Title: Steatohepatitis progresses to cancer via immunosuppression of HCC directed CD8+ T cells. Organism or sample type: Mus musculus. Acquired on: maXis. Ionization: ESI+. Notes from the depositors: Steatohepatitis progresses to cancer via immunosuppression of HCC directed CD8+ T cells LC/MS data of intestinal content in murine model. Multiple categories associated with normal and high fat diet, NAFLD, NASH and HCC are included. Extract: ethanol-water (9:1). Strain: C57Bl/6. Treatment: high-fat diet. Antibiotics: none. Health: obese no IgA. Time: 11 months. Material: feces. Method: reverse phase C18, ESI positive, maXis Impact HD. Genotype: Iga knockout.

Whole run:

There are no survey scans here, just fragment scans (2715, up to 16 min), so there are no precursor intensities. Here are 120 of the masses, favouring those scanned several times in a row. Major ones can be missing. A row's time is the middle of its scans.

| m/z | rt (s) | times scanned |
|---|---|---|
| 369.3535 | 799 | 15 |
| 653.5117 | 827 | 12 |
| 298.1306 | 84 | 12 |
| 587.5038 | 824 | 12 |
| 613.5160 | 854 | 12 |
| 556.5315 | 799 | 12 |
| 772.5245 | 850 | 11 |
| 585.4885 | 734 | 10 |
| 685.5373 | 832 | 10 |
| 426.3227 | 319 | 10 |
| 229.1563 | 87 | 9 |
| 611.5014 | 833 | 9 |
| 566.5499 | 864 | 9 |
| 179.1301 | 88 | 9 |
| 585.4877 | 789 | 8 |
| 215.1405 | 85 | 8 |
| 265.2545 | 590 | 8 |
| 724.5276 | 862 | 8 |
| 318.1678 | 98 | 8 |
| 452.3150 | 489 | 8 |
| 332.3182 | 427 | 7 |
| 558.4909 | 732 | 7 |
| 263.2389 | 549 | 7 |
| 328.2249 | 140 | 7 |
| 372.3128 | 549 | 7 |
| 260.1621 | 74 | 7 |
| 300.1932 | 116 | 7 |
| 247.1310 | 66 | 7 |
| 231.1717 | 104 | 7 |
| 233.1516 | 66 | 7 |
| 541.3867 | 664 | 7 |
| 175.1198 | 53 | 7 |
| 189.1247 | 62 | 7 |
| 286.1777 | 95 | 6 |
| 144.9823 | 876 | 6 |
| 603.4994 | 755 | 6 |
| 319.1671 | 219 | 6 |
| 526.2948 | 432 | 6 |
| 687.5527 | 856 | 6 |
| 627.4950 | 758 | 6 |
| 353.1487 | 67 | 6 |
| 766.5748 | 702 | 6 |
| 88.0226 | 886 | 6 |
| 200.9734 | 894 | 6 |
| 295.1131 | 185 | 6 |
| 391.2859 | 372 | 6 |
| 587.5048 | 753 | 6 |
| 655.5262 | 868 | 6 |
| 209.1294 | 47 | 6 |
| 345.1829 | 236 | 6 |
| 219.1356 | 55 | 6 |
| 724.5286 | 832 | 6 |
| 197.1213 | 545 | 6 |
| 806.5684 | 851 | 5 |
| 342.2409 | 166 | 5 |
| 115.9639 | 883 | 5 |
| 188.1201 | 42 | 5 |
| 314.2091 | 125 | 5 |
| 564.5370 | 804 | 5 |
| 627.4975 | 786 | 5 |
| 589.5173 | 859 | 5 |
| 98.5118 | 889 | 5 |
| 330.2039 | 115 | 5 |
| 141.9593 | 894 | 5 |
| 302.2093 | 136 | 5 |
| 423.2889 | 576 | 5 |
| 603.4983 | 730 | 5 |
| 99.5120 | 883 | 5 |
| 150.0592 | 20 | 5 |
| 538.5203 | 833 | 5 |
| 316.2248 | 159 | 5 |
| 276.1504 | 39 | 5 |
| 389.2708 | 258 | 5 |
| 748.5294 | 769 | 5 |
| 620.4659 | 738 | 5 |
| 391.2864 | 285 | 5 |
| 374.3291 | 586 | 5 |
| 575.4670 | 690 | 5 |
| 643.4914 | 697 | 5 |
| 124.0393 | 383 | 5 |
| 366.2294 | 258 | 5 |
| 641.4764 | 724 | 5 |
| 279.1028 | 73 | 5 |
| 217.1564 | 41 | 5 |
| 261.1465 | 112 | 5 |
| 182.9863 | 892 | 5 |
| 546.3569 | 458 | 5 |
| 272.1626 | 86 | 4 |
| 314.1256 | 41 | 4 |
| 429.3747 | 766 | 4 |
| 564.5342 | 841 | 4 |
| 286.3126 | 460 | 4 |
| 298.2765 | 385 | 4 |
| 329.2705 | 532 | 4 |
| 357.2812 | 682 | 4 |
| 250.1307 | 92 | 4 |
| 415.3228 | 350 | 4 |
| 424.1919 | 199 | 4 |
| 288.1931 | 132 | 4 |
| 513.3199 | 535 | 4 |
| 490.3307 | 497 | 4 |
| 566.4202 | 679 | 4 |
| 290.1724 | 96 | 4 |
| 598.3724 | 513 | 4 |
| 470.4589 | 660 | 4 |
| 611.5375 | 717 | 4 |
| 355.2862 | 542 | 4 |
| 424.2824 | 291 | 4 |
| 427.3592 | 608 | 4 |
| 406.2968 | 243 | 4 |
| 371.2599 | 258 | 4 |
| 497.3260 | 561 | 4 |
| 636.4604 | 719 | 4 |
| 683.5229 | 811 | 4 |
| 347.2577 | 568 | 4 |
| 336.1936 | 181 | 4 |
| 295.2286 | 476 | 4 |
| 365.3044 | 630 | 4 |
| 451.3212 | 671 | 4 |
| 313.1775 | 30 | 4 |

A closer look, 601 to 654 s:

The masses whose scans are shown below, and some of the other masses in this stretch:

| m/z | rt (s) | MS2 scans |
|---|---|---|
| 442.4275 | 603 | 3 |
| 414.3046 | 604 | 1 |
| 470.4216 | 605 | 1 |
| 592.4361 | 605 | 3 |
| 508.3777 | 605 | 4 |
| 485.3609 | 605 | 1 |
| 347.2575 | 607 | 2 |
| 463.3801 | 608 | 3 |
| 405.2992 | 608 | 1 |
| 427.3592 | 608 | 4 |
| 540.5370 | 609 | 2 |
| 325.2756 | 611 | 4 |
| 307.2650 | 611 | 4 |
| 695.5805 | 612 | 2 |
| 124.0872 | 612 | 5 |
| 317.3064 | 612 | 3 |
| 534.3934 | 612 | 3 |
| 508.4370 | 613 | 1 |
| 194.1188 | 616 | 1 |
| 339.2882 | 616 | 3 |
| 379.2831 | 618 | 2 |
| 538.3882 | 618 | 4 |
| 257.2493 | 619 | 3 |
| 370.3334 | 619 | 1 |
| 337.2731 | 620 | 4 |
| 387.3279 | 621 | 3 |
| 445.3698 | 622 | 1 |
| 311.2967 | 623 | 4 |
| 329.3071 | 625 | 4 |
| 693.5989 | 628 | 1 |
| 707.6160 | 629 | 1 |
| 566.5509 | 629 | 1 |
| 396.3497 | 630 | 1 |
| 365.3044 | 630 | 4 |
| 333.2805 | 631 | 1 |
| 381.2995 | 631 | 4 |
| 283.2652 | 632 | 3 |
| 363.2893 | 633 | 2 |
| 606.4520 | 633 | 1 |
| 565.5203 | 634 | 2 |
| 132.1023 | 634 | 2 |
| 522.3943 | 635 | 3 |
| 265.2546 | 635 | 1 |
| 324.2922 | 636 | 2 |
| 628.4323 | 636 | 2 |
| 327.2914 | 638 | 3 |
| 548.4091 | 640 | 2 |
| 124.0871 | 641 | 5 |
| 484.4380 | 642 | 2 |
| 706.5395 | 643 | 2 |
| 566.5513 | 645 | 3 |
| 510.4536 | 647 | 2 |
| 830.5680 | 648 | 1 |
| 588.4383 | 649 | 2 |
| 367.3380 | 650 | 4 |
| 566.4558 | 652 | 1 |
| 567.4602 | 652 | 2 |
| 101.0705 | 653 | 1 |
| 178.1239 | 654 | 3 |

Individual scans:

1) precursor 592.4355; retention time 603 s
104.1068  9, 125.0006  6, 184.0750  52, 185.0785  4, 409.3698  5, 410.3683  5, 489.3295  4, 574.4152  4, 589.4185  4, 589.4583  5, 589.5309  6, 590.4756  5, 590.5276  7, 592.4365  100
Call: [M+H]+ of LPC 23:1, C31H62NO7P (rule-based lipid annotation). Double-bond position and branching are not determined.
Peak assignments: 104.1068 = C5H14NO+; 125.0006 = C2H6O4P+; 409.3698 = C26H49O3+; 489.3295 = C26H50O6P+; 592.4365 = C31H63NO7P+ precursor

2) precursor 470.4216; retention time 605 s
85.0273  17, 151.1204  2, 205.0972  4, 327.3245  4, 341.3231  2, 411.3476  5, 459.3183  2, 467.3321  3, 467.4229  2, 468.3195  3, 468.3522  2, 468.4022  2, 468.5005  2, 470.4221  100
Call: Best ion formula, uncertain: C28H56NO4+.

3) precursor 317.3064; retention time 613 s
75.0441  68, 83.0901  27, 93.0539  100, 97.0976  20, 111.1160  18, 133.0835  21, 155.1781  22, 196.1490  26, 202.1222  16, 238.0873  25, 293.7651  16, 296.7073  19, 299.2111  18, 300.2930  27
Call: Ion C19H41O3+, likely [M+H]+ of C19H40O3; structure open.

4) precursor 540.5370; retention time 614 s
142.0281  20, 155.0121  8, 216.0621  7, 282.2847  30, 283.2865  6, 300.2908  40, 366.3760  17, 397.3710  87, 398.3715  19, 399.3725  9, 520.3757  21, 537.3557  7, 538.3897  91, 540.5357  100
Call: Best ion formula, uncertain: C34H70NO3+. This scan alone may not settle the call.

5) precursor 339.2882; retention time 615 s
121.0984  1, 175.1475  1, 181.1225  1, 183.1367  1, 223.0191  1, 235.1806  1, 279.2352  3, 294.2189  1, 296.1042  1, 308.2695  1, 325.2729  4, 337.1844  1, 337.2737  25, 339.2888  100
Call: Comes out with scan 3, and the two masses fit one molecule, C19H40O3, as [M+H]+ there and [M+Na]+ here. From this scan alone: Best ion formula, uncertain: C21H39O3+. This scan alone may not settle the call.

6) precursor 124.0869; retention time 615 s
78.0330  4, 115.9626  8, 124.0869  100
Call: Best ion formula, uncertain: C6H10N3+. This scan alone may not settle the call.

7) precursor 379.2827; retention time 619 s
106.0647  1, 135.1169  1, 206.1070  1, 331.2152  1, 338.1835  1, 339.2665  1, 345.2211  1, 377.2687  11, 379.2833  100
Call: Best ion formula, uncertain: C21H40NaO4+. This scan alone may not settle the call.

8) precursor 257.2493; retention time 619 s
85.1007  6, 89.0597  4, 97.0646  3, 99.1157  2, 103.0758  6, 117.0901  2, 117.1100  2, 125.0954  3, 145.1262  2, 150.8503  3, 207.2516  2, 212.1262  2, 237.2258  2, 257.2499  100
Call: The ion is C16H33O2+.

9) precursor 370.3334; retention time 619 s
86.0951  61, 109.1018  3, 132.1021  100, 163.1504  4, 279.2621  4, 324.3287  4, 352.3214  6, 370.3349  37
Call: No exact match. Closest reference: FA 14:1 amide of leucine ([M+H]+ 340.2846), shifted by +30.0470 (+C2H6). (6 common, 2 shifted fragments) Formula C22H43NO3, [M+H]+. The formula is firmer than the structure.
Peak assignments: 86.0951 = C5H12N+; 109.1018 = C8H13+; 132.1021 = C6H14NO2+; 324.3287 = C21H42NO+ (CH2O2 lost); 370.3349 = C22H44NO3+ precursor

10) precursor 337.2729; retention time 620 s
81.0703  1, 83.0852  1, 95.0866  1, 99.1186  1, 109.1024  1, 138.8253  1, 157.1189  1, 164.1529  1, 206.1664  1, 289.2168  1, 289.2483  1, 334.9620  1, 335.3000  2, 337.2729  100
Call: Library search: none. No confident formula. Low-mass fragments fit 109.1024 C8H13+, 95.0866 C7H11+, 83.0852 C6H11+, 81.0703 C6H9+.

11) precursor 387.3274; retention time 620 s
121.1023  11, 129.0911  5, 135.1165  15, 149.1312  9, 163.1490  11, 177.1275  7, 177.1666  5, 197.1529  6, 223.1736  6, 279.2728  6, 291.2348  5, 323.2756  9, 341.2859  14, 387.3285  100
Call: Best ion formula, uncertain: C26H43O2+.
Ranked candidates: CCOC(=O)CCC(C)C1CCC2C3CCC4CC(O)CCC4(C)C3CCC12C as [M+H-H2O]+ (15%); CCOC(=O)CCC(C)C1CCC2C3CC=C4CCCCC4(C)C3CCC12C as [M+H]+ (13%); something else (72%)
Peak assignments: 121.1023 = C9H13+; 129.0911 = C7H13O2+; 135.1165 = C10H15+; 149.1312 = C11H17+; 163.1490 = C12H19+; 177.1275 = C12H17O+; 197.1529 = C12H21O2+; 291.2348 = C19H31O2+ (C7H12 lost); 323.2756 = C24H35+; 341.2859 = C24H37O+ (C2H6O lost); 387.3285 = C26H43O2+ precursor

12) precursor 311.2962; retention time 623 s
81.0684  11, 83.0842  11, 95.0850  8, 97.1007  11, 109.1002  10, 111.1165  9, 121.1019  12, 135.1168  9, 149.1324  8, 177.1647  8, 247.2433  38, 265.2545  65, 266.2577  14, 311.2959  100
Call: [M+H]+ of FA 18:1 ethyl ester, C20H38O2; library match, given at the level the spectrum supports.
Peak assignments: 81.0684 = C6H9+; 83.0842 = C6H11+; 95.0850 = C7H11+; 97.1007 = C7H13+; 109.1002 = C8H13+; 111.1165 = C8H15+; 121.1019 = C9H13+; 135.1168 = C10H15+; 149.1324 = C11H17+; 247.2433 = C18H31+; 265.2545 = C18H33O+ (C2H6O lost); 311.2959 = C20H39O2+ precursor

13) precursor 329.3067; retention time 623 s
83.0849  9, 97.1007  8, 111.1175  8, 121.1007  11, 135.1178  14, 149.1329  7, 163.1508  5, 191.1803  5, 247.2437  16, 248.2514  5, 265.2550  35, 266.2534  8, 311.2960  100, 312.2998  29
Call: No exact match. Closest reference: Methyl 12-hydroxyoctadecanoate, CCCCCCC(O)CCCCCCCCCCC(=O)OC ([M+H]+ 315.2894), shifted by +14.0157 (+CH2). 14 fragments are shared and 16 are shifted. Formula C20H40O3, [M+H]+. Probably one more CH2 (methylated form or homolog); the site is not known. The scaffold is a hypothesis.
Peak assignments: 83.0849 = C6H11+; 97.1007 = C7H13+; 111.1175 = C8H15+; 121.1007 = C9H13+; 135.1178 = C10H15+; 149.1329 = C11H17+; 247.2437 = C18H31+; 265.2550 = C18H33O+; 311.2960 = C20H39O2+ (H2O lost)

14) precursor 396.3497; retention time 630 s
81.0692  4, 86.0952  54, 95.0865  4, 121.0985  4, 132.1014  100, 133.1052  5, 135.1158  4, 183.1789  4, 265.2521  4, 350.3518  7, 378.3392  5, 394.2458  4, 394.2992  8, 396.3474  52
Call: Likely the lipid FA 18:1 amide of leucine (C24H45NO3, [M+H]+).
Peak assignments: 86.0952 = C5H12N+; 95.0865 = C7H11+; 132.1014 = C6H14NO2+; 378.3392 = C24H44NO2+ (H2O lost); 396.3474 = C24H46NO3+ precursor

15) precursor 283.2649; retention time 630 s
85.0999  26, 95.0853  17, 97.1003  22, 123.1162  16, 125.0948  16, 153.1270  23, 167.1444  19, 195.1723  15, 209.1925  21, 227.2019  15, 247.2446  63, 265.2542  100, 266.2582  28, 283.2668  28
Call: The ion is C18H35O2+.
Peak assignments: 85.0999 = C6H13+; 95.0853 = C7H11+; 97.1003 = C7H13+; 123.1162 = C9H15+; 125.0948 = C8H13O+; 153.1270 = C10H17O+; 167.1444 = C11H19O+; 227.2019 = C14H27O2+ (C4H8 lost); 247.2446 = C18H31+ (2 H2O lost); 265.2542 = C18H33O+ (H2O lost)

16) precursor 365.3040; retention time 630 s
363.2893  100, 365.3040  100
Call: The ion is C21H42NaO3+. Another ion of the same compound would help confirm this.

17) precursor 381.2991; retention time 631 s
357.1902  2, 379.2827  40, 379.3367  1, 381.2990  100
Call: Best ion formula, uncertain: C21H42NaO4+. This scan alone may not settle the call.

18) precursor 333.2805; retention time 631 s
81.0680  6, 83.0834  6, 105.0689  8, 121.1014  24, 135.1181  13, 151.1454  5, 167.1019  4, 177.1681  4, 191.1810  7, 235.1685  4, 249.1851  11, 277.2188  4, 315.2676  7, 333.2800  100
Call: Ion C22H37O2+, likely [M+H]+ of C22H36O2; structure open.
Peak assignments: 105.0689 = C8H9+; 121.1014 = C9H13+; 135.1181 = C10H15+; 191.1810 = C14H23+; 235.1685 = C15H23O2+ (C7H14 lost); 249.1851 = C16H25O2+ (C6H12 lost); 277.2188 = C18H29O2+ (C4H8 lost); 315.2676 = C22H35O+ (H2O lost); 333.2800 = C22H37O2+ precursor

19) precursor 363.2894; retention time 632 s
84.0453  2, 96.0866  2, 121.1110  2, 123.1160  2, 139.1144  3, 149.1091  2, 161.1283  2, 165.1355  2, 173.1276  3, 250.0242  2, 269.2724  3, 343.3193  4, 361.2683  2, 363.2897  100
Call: Best ion formula, uncertain: C21H40NaO3+. Another ion of the same compound would help confirm this.

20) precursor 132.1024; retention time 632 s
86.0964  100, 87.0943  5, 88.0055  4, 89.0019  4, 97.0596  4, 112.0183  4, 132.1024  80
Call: Tentatively Leucine, CC(C)CC(N)C(=O)O or a related isomer (C6H13NO2, [M+H]+). Likely class: Carboxylic acids and derivatives.
Peak assignments: 86.0964 = C5H12N+ (CH2O2 lost); 132.1024 = C6H14NO2+ precursor

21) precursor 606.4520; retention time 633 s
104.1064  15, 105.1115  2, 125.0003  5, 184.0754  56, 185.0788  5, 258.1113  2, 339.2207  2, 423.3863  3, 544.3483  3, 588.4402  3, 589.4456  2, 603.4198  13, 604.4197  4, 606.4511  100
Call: Lipid: LPC 24:1 (C32H64NO7P, [M+H]+).
Peak assignments: 104.1064 = C5H14NO+; 125.0003 = C2H6O4P+; 184.0754 = C12H10NO+; 588.4402 = C32H63NO6P+ (H2O lost); 606.4511 = C32H65NO7P+ precursor

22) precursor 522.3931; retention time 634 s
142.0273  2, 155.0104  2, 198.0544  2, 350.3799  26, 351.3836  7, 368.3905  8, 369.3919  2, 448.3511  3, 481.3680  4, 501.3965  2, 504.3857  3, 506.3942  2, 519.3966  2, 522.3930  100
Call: Tentatively the lipid LPE O-22:1 (C27H56NO6P, [M+H]+).
Peak assignments: 155.0104 = C3H8O5P+; 350.3799 = C24H48N+; 368.3905 = C24H50NO+; 448.3511 = C24H51NO4P+ (C3H6O2 lost); 481.3680 = C25H54O6P+ (C2H3N lost); 504.3857 = C27H55NO5P+ (H2O lost); 522.3930 = C27H57NO6P+ precursor

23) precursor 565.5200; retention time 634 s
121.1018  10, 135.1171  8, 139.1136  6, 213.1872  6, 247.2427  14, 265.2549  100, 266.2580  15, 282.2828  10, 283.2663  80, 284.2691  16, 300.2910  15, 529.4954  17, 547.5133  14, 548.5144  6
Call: The ion is C36H69O4+.
Peak assignments: 121.1018 = C9H13+; 135.1171 = C10H15+; 247.2427 = C18H31+; 265.2549 = C18H33O+; 529.4954 = C36H65O2+ (2 H2O lost); 547.5133 = C36H67O3+ (H2O lost)

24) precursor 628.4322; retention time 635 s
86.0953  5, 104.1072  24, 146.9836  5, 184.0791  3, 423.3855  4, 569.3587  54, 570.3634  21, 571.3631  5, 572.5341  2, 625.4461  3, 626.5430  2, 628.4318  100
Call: Appears at about the same time as scan 21, and the two masses fit one molecule, C32H64NO7P, as [M+H]+ there and [M+Na]+ here. [M+Na]+ of LPC 24:1, C32H64NO7P.
Peak assignments: 86.0953 = C5H12N+; 104.1072 = C5H14NO+; 146.9836 = C4H4O4P+; 423.3855 = C27H51O3+; 569.3587 = C29H55NaO7P+ (C3H9N lost); 628.4318 = C32H64NNaO7P+ precursor

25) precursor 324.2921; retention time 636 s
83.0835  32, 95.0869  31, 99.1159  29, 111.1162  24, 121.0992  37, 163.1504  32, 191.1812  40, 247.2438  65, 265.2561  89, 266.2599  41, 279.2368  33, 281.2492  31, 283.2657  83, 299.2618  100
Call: Best ion formula, uncertain: C20H38NO2+. This scan alone may not settle the call. Some main peaks are unassigned, so the spectrum may be mixed.

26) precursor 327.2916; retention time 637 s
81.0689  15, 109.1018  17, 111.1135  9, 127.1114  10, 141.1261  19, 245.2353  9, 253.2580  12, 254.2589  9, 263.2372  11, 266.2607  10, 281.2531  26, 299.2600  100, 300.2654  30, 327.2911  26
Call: Best ion formula, uncertain: C20H39O3+.
Ranked candidates for C20H38O3 [M+H]+: 13-oxoicosanoic acid, CCCCCCCC(=O)CCCCCCCCCCCC(=O)O (10%); something else (90%)
Peak assignments: 81.0689 = C6H9+; 109.1018 = C8H13+; 127.1114 = C8H15O+; 141.1261 = C9H17O+; 263.2372 = C18H31O+; 299.2600 = C18H35O3+ (C2H4 lost); 327.2911 = C20H39O3+ precursor

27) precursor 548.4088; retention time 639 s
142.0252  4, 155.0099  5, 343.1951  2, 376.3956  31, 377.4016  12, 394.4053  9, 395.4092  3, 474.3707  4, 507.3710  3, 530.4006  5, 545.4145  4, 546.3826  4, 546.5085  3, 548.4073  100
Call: Likely the lipid LPE O-24:2 (C29H58NO6P, [M+H]+).
Peak assignments: 142.0252 = C2H9NO4P+; 155.0099 = C3H8O5P+; 376.3956 = C26H50N+; 394.4053 = C26H52NO+; 474.3707 = C26H53NO4P+ (C3H6O2 lost); 530.4006 = C29H57NO5P+ (H2O lost); 548.4073 = C29H59NO6P+ precursor

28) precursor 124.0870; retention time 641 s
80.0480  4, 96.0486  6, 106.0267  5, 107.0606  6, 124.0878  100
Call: Ion C6H10N3+, likely [M+H]+ of C6H9N3; structure open.

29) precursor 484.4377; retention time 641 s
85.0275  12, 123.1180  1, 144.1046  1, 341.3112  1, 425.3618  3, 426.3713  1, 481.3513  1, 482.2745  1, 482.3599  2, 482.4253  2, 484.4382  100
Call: The ion is C29H58NO4+.
Peak assignments: 85.0275 = C4H5O2+; 123.1180 = C9H15+; 425.3618 = C26H49O4+ (C3H9N lost); 484.4382 = C29H58NO4+ precursor

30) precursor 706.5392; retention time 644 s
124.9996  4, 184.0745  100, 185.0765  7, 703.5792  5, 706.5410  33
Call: PC 30:0, C38H76NO8P, [M+H]+; phosphatidylcholine by its class-specific fragments.
Peak assignments: 124.9996 = C2H6O4P+; 706.5410 = C38H77NO8P+ precursor

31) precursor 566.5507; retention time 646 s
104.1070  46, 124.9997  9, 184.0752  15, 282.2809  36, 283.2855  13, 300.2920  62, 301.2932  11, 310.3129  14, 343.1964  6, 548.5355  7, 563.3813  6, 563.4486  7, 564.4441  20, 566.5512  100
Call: Best ion formula, uncertain: C36H72NO3+.
Peak assignments: 104.1070 = C5H14NO+; 282.2809 = C18H36NO+; 300.2920 = C18H38NO2+; 310.3129 = C20H40NO+; 548.5355 = C36H70NO2+ (H2O lost); 566.5512 = C36H72NO3+ precursor

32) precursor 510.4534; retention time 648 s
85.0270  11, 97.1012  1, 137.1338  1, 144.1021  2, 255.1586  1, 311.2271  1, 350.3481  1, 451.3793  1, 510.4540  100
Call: [M+H]+ of CAR 24:1, C31H59NO4 (rule-based lipid annotation).
Peak assignments: 85.0270 = C4H5O2+; 97.1012 = C7H13+; 137.1338 = C10H17+; 144.1021 = C7H14NO2+; 255.1586 = C14H23O4+; 451.3793 = C28H51O4+ (C3H9N lost); 510.4540 = C31H60NO4+ precursor

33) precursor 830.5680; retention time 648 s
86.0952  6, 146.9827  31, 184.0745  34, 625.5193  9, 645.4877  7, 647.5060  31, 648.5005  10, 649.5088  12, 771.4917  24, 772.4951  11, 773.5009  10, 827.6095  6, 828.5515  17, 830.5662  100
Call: The ion is C46H82NNaO8P+.
Peak assignments: 86.0952 = C5H12N+; 771.4917 = C43H73NaO8P+ (C3H9N lost); 830.5662 = C46H82NNaO8P+ precursor

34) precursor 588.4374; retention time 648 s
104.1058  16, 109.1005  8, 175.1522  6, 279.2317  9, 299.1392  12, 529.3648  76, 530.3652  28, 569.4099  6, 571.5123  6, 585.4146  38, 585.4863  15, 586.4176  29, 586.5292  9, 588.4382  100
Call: Tentatively the lipid LPC O-22:0 (C30H64NO6P, [M+Na]+). This scan alone may not settle the call.
Peak assignments: 104.1058 = C5H14NO+; 109.1005 = C8H13+; 529.3648 = C27H55NaO6P+ (C3H9N lost); 588.4382 = C30H64NNaO6P+ precursor

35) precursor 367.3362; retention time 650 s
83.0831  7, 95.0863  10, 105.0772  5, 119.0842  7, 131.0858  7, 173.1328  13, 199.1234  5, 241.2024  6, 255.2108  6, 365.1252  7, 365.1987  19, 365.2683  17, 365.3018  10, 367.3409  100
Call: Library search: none. No confident formula. Low-mass fragments fit 173.1328 C13H17+, 131.0858 C10H11+, 95.0863 C7H11+.

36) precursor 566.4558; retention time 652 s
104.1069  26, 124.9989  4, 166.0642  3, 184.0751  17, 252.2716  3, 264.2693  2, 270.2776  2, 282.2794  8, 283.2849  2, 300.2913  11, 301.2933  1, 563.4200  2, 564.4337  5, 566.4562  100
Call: Appears at about the same time as scan 34, and together they fit one molecule, C30H64NO6P, as [M+Na]+ there and [M+H]+ here. Likely the lipid PC O-22:0 (C30H64NO6P, [M+H]+).
Peak assignments: 104.1069 = C5H14NO+; 124.9989 = C2H6O4P+; 264.2693 = C18H34N+; 270.2776 = C17H36NO+; 282.2794 = C18H36NO+; 300.2913 = C18H38NO2+; 566.4562 = C30H65NO6P+ precursor

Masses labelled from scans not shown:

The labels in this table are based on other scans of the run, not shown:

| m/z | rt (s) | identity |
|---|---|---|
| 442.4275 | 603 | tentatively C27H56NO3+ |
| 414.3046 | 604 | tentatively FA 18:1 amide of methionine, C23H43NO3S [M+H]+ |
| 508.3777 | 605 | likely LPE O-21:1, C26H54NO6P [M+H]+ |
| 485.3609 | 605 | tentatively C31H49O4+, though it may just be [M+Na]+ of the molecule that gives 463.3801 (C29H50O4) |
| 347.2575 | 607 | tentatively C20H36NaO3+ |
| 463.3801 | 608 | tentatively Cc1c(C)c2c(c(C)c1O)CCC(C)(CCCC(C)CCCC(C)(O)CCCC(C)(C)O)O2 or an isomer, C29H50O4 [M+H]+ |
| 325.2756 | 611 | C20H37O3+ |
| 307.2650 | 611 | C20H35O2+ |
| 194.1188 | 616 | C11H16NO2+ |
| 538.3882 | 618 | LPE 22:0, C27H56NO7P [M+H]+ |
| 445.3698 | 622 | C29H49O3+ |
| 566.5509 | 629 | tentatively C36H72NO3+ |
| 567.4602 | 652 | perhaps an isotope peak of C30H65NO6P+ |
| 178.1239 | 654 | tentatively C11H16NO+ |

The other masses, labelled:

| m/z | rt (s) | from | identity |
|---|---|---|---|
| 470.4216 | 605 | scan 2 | tentatively C28H56NO4+ |
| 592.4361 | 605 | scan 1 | LPC 23:1, C31H62NO7P [M+H]+ |
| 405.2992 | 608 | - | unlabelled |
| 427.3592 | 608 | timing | probably [M+H-2H2O]+ of the molecule that gives 463.3801 (C29H50O4) |
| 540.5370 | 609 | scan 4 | tentatively C34H70NO3+ |
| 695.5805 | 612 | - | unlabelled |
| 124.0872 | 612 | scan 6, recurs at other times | tentatively C6H10N3+ (perhaps background, or a peak's tail) |
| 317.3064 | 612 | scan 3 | probably C19H40O3 [M+H]+ |
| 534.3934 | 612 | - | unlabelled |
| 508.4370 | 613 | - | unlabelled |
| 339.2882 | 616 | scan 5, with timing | tentatively C21H39O3+, though it may just be [M+Na]+ of the molecule that gives 317.3064 (C19H40O3) |
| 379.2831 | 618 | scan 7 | tentatively C21H40NaO4+ |
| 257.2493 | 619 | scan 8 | probably C16H33O2+ |
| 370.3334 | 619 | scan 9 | probably C22H43NO3 [M+H]+ |
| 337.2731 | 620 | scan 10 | unlabelled |
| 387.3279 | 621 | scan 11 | tentatively C26H43O2+ |
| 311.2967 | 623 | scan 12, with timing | putatively FA 18:1 ethyl ester, C20H38O2 [M+H]+, though it may just be [M+H-H2O]+ of the molecule that gives 329.3071 (C20H40O3) |
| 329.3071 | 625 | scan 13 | probably C20H40O3 [M+H]+ |
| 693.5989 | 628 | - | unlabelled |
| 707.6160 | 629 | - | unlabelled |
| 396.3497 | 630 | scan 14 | likely FA 18:1 amide of leucine, C24H45NO3 [M+H]+ |
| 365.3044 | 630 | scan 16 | probably C21H42NaO3+ |
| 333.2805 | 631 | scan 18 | probably C22H36O2 [M+H]+ |
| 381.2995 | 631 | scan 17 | tentatively C21H42NaO4+ |
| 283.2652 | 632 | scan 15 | C18H35O2+ |
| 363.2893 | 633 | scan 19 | tentatively C21H40NaO3+ |
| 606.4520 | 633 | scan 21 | LPC 24:1, C32H64NO7P [M+H]+ |
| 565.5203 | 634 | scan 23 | C36H69O4+ |
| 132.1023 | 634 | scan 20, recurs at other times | tentatively Leucine or an isomer, C6H13NO2 [M+H]+ (perhaps background, or a peak's tail) |
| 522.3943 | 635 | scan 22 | tentatively LPE O-22:1, C27H56NO6P [M+H]+ |
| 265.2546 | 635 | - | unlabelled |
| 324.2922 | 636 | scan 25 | tentatively C20H38NO2+ (the spectrum may be mixed) |
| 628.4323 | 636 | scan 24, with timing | probably [M+Na]+ of the molecule that gives 606.4520 (LPC 24:1) |
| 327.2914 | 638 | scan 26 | tentatively C20H39O3+ |
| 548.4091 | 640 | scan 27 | likely LPE O-24:2, C29H58NO6P [M+H]+ |
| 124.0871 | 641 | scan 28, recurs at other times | probably C6H9N3 [M+H]+ (perhaps background, or a peak's tail) |
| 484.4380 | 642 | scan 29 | C29H58NO4+ |
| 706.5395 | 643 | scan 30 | PC 30:0, C38H76NO8P [M+H]+ |
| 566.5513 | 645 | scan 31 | tentatively C36H72NO3+ |
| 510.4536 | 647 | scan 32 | CAR 24:1, C31H59NO4 [M+H]+ |
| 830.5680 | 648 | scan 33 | C46H82NNaO8P+ |
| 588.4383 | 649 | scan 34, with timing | probably [M+Na]+ of the molecule that gives 566.4558 (likely PC O-22:0) |
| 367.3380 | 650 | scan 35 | unlabelled |
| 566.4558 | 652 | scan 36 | likely PC O-22:0, C30H64NO6P [M+H]+ |
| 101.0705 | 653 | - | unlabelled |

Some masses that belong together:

- At 608 s, 2 masses probably come from one molecule, tentatively Cc1c(C)c2c(c(C)c1O)CCC(C)(CCCC(C)CCCC(C)(O)CCCC(C)(C)O)O2 or an isomer (C29H50O4): 463.3801 [M+H]+ and 427.3592 [M+H-2H2O]+.
- At 633 s, 2 masses probably come from one molecule, LPC 24:1 (C32H64NO7P): 606.4520 [M+H]+ and 628.4323 [M+Na]+.
- At 652 s, 2 masses probably come from one molecule, likely PC O-22:0 (C30H64NO6P): 566.4558 [M+H]+ and 588.4383 [M+Na]+.